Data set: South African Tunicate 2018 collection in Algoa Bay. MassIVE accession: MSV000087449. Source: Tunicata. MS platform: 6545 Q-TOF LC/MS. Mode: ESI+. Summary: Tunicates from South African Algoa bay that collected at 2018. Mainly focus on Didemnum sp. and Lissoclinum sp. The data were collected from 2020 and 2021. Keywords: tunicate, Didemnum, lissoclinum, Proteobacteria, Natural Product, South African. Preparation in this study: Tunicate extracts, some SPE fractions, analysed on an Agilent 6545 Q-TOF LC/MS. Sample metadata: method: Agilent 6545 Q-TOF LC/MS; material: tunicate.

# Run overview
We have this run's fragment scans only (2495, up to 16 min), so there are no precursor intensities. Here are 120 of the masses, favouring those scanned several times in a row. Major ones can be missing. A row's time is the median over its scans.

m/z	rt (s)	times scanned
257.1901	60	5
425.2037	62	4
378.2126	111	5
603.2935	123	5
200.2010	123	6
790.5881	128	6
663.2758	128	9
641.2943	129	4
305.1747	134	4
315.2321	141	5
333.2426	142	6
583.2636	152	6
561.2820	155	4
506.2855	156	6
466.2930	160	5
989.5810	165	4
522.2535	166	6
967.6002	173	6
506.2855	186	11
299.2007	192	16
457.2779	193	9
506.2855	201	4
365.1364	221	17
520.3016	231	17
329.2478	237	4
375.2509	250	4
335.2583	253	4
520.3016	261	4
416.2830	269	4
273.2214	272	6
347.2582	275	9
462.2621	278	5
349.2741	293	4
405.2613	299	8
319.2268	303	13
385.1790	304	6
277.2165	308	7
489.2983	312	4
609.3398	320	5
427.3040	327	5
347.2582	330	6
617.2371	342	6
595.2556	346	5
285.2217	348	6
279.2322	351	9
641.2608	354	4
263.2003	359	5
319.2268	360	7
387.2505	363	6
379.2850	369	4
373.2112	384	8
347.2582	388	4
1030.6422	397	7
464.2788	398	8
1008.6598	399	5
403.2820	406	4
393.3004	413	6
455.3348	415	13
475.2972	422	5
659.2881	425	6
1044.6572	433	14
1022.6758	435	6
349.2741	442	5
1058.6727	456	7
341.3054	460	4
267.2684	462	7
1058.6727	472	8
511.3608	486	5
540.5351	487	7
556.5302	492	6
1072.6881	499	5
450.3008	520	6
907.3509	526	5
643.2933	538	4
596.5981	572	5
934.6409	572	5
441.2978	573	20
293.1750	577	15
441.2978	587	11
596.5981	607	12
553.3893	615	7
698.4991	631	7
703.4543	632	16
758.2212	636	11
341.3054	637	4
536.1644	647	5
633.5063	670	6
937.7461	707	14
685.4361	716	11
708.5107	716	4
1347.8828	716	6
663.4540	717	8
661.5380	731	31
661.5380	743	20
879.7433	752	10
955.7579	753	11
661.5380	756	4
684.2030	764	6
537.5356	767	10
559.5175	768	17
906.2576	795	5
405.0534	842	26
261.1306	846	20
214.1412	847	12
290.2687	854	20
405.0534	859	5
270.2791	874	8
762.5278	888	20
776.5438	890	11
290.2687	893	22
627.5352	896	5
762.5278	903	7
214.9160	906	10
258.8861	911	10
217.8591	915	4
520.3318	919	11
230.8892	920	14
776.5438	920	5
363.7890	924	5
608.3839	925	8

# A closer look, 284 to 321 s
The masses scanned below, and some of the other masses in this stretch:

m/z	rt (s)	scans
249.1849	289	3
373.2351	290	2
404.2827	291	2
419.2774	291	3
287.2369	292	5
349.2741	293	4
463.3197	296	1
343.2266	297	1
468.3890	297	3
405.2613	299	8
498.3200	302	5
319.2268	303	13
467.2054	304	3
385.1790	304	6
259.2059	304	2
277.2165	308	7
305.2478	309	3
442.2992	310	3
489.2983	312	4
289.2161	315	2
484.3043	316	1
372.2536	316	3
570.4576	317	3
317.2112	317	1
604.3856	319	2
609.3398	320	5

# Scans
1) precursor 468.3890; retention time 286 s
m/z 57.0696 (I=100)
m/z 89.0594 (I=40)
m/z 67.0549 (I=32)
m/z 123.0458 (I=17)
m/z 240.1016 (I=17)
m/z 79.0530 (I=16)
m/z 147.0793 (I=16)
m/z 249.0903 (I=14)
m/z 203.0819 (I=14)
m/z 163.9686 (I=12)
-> Tentatively Hexaethylene glycol monododecyl ether, CCCCCCCCCCCCOCCOCCOCCOCCOCCOCCO or a related isomer (C24H50O7, [M+NH4]+). A better scan would help confirm this. Confidence 0.52.
Peak assignments: 57.0696: C4H9+; 67.0549: C5H7+

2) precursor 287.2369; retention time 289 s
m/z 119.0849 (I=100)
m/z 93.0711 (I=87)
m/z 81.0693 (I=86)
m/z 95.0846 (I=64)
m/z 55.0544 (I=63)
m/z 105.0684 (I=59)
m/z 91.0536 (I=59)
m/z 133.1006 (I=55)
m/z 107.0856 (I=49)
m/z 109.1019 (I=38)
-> Fragments with one fitting formula: 133.1006 C10H13+, 119.0849 C9H11+, 109.1019 C8H13+, 107.0856 C8H11+, 95.0846 C7H11+, 91.0536 C7H7+, 81.0693 C6H9+, 55.0544 C4H7+. Commonly read as 91.0536 (benzyl or tropylium), though other structures fit. No formula scored well. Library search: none.

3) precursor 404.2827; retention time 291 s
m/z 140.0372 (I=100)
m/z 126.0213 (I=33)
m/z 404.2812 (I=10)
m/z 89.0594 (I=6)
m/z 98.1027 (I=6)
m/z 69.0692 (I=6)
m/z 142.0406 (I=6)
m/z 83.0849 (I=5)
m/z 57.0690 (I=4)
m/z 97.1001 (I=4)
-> Ion C21H42NO4S+, likely [M+H]+ of C21H41NO4S; structure open. Confidence 0.73.
Structure candidates for C21H41NO4S [M+H]+, most likely first: 45% 2-[methyl-[(Z)-octadec-9-enoyl]amino]ethanesulfonic acid, CCCCCCCCC=CCCCCCCCC(=O)N(C)CCS(=O)(=O)O; 55% none of these
Peak assignments: 57.0690: C4H9+; 69.0692: C5H9+; 83.0849: C6H11+; 126.0213: C2H8NO3S+; 140.0372: C3H10NO3S+; 404.2812: C21H42NO4S+ (precursor)

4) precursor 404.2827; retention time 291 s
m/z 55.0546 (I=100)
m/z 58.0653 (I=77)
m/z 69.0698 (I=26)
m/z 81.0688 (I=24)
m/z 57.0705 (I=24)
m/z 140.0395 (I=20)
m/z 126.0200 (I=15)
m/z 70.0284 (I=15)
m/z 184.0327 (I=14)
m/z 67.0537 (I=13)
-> Ion formula probably C21H42NO4S+. Confidence 0.81.
Peak assignments: 55.0546: C4H7+; 57.0705: C4H9+; 58.0653: C3H8N+; 67.0537: C5H7+; 69.0698: C5H9+; 70.0284: C3H4NO+

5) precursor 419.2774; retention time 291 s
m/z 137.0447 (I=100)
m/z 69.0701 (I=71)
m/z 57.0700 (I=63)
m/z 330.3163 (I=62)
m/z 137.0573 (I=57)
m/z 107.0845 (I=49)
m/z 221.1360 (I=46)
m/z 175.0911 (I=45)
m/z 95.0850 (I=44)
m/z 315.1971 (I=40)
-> Fragments with one fitting formula: 95.0850 C7H11+, 69.0701 C5H9+, 57.0700 C4H9+. No formula scored well. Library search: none.

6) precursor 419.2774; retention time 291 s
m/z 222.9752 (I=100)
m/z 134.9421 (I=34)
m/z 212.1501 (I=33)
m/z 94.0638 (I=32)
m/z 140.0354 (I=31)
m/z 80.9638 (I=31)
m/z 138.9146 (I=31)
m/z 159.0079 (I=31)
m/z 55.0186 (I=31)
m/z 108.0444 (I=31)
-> Fragments with one fitting formula: 108.0444 C6H6NO+, 55.0186 C3H3O+. No formula scored well. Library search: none.

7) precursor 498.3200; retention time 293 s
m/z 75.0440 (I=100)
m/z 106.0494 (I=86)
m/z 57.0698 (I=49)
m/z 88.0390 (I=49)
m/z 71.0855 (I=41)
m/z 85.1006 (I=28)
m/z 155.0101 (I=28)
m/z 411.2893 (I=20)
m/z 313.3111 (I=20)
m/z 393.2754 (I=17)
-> A weak lead: LPS O-17:0, C23H48NO8P, [M+H]+. Confidence 0.81.
Peak assignments: 57.0698: C4H9+; 71.0855: C5H11+; 75.0440: C3H7O2+; 85.1006: C6H13+; 88.0390: C3H6NO2+; 106.0494: C3H8NO3+; 155.0101: C3H8O5P+; 313.3111: C20H41O2+; 393.2754: C20H42O5P+

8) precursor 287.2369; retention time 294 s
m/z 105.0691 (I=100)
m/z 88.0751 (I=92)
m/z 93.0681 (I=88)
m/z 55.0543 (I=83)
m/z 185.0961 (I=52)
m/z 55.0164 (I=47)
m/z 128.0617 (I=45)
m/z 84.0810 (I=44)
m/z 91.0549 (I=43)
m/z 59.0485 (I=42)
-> Fragments with one fitting formula: 105.0691 C8H9+, 91.0549 C7H7+, 84.0810 C5H10N+, 59.0485 C3H7O+, 55.0543 C4H7+. Commonly read as 91.0549 (benzyl or tropylium), 84.0810 (lysine or pipecolate immonium), though other structures fit. No formula scored well. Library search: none.

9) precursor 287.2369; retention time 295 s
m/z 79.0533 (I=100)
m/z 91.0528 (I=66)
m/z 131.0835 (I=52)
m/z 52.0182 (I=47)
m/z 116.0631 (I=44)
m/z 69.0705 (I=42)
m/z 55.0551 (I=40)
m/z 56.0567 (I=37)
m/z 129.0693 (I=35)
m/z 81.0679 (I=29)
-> Fragments with one fitting formula: 129.0693 C10H9+, 79.0533 C6H7+, 69.0705 C5H9+, 52.0182 C3H2N+. No formula scored well. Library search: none.

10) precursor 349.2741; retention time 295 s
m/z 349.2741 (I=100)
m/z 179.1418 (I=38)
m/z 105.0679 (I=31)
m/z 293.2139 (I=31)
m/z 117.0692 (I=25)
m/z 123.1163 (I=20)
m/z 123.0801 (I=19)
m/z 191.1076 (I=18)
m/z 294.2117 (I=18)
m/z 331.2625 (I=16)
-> Composition C22H37O3+; not identified further.

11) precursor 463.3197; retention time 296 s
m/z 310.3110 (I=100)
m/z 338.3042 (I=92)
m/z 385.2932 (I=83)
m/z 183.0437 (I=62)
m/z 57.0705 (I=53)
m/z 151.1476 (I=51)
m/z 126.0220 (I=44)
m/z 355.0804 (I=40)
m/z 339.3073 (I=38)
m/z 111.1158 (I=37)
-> Fragments with one fitting formula: 151.1476 C11H19+, 111.1158 C8H15+, 57.0705 C4H9+. Formula candidates: C23H47N2O5S+, score 0.15. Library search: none.

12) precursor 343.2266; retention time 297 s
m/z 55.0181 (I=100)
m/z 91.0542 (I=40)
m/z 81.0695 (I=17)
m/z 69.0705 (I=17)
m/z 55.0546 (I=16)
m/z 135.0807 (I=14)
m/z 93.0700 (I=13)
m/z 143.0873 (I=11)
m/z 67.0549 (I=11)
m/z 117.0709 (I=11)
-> Composition C22H31O3+; not identified further. Confidence 1.00.
Structure candidates for C22H32O4 [M+H-H2O]+, most likely first: 16% Iloprost, CC#CCC(C)C(O)C=CC1C(O)CC2CC(=CCCCC(=O)O)CC21; 84% none of these
Peak assignments: 55.0181: C3H3O+; 55.0546: C4H7+; 67.0549: C5H7+; 69.0705: C5H9+; 81.0695: C6H9+; 91.0542: C7H7+; 93.0700: C7H9+; 135.0807: C9H11O+

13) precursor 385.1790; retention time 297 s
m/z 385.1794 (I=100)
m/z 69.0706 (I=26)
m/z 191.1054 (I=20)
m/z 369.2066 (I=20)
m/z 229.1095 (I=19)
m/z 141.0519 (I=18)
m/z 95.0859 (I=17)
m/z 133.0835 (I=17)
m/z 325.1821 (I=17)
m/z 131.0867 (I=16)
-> Fragments with one fitting formula: 95.0859 C7H11+, 69.0706 C5H9+. No formula scored well. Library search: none.

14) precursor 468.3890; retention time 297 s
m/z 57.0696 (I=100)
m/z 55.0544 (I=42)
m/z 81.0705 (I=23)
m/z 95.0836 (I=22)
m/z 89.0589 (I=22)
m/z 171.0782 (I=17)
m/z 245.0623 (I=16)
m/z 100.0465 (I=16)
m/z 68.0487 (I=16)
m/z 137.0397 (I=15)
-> Tentatively Hexaethylene glycol monododecyl ether, CCCCCCCCCCCCOCCOCCOCCOCCOCCOCCO or a related isomer (C24H50O7, [M+NH4]+). Confidence 0.50. Class: Organooxygen compounds. A better scan would help confirm this.
Peak assignments: 55.0544: C4H7+; 57.0696: C4H9+; 81.0705: C6H9+

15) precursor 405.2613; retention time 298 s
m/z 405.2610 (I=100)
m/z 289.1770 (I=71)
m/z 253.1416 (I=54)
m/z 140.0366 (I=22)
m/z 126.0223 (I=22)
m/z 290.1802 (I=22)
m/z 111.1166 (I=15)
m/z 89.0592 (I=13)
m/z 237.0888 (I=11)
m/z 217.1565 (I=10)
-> Ion formula probably C22H38NaO5+. Confidence 0.66.
Structure candidates for C22H38O5 [M+Na]+, most likely first: 32% misoprostol, CCCCC(C)(O)CC=CC1C(O)CC(=O)C1CCCCCCC(=O)OC; 68% none of these
Peak assignments: 111.1166: C8H15+; 217.1565: C13H22NaO+; 253.1416: C12H22NaO4+; 289.1770: C16H26NaO3+; 405.2610: C22H38NaO5+ (precursor)

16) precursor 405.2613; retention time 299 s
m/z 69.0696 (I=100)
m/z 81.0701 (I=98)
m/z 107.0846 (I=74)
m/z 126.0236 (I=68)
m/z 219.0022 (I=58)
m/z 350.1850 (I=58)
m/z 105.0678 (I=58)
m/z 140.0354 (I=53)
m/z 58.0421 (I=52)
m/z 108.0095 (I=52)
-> Ion formula probably C22H38NaO5+. A better scan would help confirm this.

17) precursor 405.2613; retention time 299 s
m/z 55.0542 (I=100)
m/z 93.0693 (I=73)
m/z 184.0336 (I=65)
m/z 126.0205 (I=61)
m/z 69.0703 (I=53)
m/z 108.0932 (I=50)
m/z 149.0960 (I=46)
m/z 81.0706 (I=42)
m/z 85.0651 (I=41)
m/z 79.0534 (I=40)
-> Ion formula probably C22H38NaO5+. Confidence 0.66.
Structure candidates for C22H38O5 [M+Na]+, most likely first: 9% Unoprostone, CCCCCCCC(=O)CCC1C(O)CC(O)C1CC=CCCCC(=O)O; 3% 6-O-Acetyl hygrophorone B14, CCCCCCCCCCCCCCC(OC(C)=O)C1(O)C(=O)C=CC1O; 88% none of these
Peak assignments: 55.0542: C4H7+; 69.0703: C5H9+; 79.0534: C6H7+; 81.0706: C6H9+; 85.0651: C5H9O+; 93.0693: C7H9+; 149.0960: C10H13O+

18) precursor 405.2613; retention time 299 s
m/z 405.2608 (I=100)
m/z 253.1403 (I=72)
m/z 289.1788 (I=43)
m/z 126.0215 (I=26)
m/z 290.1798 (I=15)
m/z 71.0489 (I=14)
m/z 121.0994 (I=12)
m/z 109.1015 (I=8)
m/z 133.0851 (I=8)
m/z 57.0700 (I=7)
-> Ion formula probably C22H38NaO5+. Confidence 0.54.
Peak assignments: 57.0700: C4H9+; 71.0489: C4H7O+; 109.1015: C8H13+; 253.1403: C12H22NaO4+; 289.1788: C16H26NaO3+; 405.2608: C22H38NaO5+ (precursor)

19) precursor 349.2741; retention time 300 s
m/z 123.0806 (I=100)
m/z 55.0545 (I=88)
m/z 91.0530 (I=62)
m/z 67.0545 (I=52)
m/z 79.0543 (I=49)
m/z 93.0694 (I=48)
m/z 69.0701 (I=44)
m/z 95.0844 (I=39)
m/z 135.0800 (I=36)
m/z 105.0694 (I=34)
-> Ion C22H37O3+, likely [M+H]+ of C22H36O3; structure open. Confidence 0.93.
Peak assignments: 55.0545: C4H7+; 67.0545: C5H7+; 69.0701: C5H9+; 79.0543: C6H7+; 93.0694: C7H9+; 105.0694: C8H9+; 123.0806: C8H11O+; 135.0800: C9H11O+

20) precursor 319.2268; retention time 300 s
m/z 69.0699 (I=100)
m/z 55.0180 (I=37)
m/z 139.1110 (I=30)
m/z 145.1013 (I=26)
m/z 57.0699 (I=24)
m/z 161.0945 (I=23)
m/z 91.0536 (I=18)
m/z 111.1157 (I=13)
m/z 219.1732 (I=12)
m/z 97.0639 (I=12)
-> Composition C20H31O3+; not identified further. Confidence 0.99.
Peak assignments: 55.0180: C3H3O+; 57.0699: C4H9+; 69.0699: C5H9+; 91.0536: C7H7+; 97.0639: C6H9O+; 139.1110: C9H15O+; 145.1013: C11H13+; 219.1732: C15H23O+

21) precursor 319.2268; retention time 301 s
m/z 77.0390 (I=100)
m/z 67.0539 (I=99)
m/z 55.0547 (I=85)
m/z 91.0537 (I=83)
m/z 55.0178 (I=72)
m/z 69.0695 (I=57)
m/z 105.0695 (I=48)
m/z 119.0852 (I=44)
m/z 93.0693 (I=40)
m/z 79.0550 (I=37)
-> Composition C20H31O3+; not identified further. Confidence 1.00.
Peak assignments: 55.0178: C3H3O+; 55.0547: C4H7+; 67.0539: C5H7+; 69.0695: C5H9+; 77.0390: C6H5+; 79.0550: C6H7+; 91.0537: C7H7+; 93.0693: C7H9+; 105.0695: C8H9+; 119.0852: C9H11+

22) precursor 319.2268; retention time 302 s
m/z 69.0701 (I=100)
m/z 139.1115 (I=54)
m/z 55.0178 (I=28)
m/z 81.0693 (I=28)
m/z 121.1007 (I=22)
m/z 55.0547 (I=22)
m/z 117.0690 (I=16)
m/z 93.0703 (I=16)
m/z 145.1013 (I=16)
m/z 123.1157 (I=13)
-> Composition C20H31O3+; not identified further. Confidence 0.99.
Peak assignments: 55.0178: C3H3O+; 55.0547: C4H7+; 69.0701: C5H9+; 81.0693: C6H9+; 93.0703: C7H9+; 117.0690: C9H9+; 121.1007: C9H13+; 139.1115: C9H15O+; 145.1013: C11H13+

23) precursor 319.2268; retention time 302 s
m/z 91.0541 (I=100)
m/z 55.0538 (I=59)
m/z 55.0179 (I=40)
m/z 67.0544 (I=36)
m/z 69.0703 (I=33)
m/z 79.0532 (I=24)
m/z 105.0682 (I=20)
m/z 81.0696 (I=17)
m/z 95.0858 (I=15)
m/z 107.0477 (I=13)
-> Composition C20H31O3+; not identified further. Confidence 1.00.
Peak assignments: 55.0179: C3H3O+; 55.0538: C4H7+; 67.0544: C5H7+; 69.0703: C5H9+; 79.0532: C6H7+; 81.0696: C6H9+; 91.0541: C7H7+; 95.0858: C7H11+

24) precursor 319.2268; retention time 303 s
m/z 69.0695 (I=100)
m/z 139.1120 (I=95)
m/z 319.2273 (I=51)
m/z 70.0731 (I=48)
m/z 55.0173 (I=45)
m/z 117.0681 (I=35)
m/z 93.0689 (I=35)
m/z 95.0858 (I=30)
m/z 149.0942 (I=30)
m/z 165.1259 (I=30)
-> Composition C20H31O3+; not identified further. Confidence 1.00.
Peak assignments: 55.0173: C3H3O+; 69.0695: C5H9+; 93.0689: C7H9+; 95.0858: C7H11+; 139.1120: C9H15O+; 319.2273: C20H31O3+ (precursor)

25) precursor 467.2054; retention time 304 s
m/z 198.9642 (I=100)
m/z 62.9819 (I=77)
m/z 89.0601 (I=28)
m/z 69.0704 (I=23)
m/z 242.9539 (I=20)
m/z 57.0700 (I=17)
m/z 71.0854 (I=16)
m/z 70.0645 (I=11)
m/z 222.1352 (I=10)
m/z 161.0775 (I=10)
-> Fragments with one fitting formula: 89.0601 C4H9O2+, 71.0854 C5H11+, 70.0645 C4H8N+, 69.0704 C5H9+, 57.0700 C4H9+. Commonly read as 89.0601 (polyethylene glycol unit), though other structures fit. No formula scored well. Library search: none.

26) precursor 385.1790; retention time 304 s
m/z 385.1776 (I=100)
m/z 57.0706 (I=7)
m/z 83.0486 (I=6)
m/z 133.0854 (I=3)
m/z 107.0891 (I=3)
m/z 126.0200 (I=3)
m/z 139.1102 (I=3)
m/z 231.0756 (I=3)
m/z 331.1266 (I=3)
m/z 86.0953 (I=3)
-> Fragments with one fitting formula: 57.0706 C4H9+. No formula scored well. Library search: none.

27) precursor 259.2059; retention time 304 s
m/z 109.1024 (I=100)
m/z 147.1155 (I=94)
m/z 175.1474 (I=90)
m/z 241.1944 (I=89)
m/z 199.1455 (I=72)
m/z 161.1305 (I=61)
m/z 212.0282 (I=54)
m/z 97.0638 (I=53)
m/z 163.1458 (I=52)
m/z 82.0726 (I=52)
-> Composition C18H27O+; not identified further.

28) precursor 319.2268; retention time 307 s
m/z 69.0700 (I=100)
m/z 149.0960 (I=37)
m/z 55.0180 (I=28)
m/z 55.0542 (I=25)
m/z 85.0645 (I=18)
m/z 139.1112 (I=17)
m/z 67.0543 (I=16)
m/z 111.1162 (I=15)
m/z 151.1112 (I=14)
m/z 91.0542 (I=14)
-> Composition C20H31O3+; not identified further. Confidence 0.99.
Peak assignments: 55.0180: C3H3O+; 55.0542: C4H7+; 67.0543: C5H7+; 69.0700: C5H9+; 85.0645: C5H9O+; 91.0542: C7H7+; 111.1162: C8H15+; 139.1112: C9H15O+; 149.0960: C10H13O+; 151.1112: C10H15O+

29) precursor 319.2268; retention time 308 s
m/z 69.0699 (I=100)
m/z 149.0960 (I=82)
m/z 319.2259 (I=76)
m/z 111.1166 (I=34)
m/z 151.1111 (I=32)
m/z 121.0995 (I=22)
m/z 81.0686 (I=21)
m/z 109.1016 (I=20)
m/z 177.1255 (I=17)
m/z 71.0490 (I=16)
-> Composition C20H31O3+; not identified further. Confidence 1.00.
Peak assignments: 69.0699: C5H9+; 71.0490: C4H7O+; 109.1016: C8H13+; 111.1166: C8H15+; 149.0960: C10H13O+; 151.1111: C10H15O+; 319.2259: C20H31O3+ (precursor)

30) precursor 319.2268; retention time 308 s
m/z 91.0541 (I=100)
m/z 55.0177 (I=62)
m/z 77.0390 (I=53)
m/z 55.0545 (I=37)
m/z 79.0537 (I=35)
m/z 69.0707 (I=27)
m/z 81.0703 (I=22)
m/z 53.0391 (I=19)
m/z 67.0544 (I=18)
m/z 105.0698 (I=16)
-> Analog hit: Dihydrotestosterone | CC12CCC3C(CCC4CC(=O)CCC43C)C1CCC2O | [M+H]+ | delta +27.9949 | +CO. So [M+H]+ of C20H30O3. The scaffold is a hypothesis.
Peak assignments: 53.0391: C4H5+; 55.0177: C3H3O+; 55.0545: C4H7+; 67.0544: C5H7+; 69.0707: C5H9+; 77.0390: C6H5+; 79.0537: C6H7+; 81.0703: C6H9+; 91.0541: C7H7+; 105.0698: C8H9+

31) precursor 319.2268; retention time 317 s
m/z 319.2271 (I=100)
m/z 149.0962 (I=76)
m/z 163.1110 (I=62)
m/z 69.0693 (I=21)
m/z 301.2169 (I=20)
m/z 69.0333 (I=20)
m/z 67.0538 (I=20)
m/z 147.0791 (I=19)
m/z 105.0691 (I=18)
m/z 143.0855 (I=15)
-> Composition C20H31O3+; not identified further. Confidence 0.99.
Peak assignments: 67.0538: C5H7+; 69.0333: C4H5O+; 69.0693: C5H9+; 105.0691: C8H9+; 143.0855: C11H11+; 149.0962: C10H13O+; 163.1110: C11H15O+; 301.2169: C20H29O2+; 319.2271: C20H31O3+ (precursor)

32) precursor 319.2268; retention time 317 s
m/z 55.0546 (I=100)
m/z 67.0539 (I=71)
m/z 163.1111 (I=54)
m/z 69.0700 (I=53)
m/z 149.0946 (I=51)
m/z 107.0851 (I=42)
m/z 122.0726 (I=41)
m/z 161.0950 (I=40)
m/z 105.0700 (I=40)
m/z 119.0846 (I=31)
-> Composition C20H31O3+; not identified further. Confidence 1.00.
Peak assignments: 55.0546: C4H7+; 67.0539: C5H7+; 69.0700: C5H9+; 105.0700: C8H9+; 107.0851: C8H11+; 119.0846: C9H11+; 122.0726: C8H10O+•; 161.0950: C11H13O+; 163.1111: C11H15O+

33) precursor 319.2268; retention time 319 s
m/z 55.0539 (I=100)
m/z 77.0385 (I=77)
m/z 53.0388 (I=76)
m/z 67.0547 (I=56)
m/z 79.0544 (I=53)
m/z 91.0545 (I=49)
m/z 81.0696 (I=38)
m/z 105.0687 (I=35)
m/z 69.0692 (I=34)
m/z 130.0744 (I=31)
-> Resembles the [M+H]+ spectrum of Dihydrotestosterone (CC12CCC3C(CCC4CC(=O)CCC43C)C1CCC2O, m/z 291.2319); the precursor differs by +CO. So [M+H]+ of C20H30O3. The scaffold is a hypothesis.
Peak assignments: 53.0388: C4H5+; 55.0539: C4H7+; 67.0547: C5H7+; 69.0692: C5H9+; 77.0385: C6H5+; 79.0544: C6H7+; 81.0696: C6H9+; 91.0545: C7H7+

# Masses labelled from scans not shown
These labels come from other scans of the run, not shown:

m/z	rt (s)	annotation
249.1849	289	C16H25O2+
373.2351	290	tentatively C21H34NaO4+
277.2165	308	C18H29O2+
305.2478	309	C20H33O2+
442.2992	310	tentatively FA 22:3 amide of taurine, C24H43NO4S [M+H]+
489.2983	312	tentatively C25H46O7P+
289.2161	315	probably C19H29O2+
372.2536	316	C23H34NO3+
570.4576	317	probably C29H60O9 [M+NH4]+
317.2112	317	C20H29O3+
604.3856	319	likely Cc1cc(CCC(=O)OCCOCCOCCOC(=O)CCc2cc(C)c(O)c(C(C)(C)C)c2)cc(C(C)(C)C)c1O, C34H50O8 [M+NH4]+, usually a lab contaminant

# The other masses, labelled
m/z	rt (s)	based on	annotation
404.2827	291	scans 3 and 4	probably C21H41NO4S [M+H]+
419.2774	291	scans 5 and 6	not assigned
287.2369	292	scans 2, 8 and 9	not assigned
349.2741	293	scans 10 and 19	probably C22H36O3 [M+H]+
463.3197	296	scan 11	not assigned
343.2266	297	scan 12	C22H31O3+
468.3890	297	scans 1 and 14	tentatively Hexaethylene glycol monododecyl ether or an isomer, C24H50O7 [M+NH4]+, usually a lab contaminant
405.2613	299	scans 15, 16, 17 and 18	tentatively C22H38NaO5+
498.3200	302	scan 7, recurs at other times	tentatively LPS O-17:0, C23H48NO8P [M+H]+ (perhaps background, or a peak's tail)
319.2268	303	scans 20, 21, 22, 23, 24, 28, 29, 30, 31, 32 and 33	probably C20H30O3 [M+H]+
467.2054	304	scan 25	not assigned
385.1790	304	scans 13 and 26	not assigned
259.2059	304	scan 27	probably C18H27O+
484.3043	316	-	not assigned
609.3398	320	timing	probably [M+Na]+ of the molecule that gives 604.3856 (C34H50O8), usually a lab contaminant

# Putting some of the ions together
- At 319 s, 2 masses probably come from one molecule, likely Cc1cc(CCC(=O)OCCOCCOCCOC(=O)CCc2cc(C)c(O)c(C(C)(C)C)c2)cc(C(C)(C)C)c1O (C34H50O8), usually a lab contaminant: 604.3856 [M+NH4]+ and 609.3398 [M+Na]+.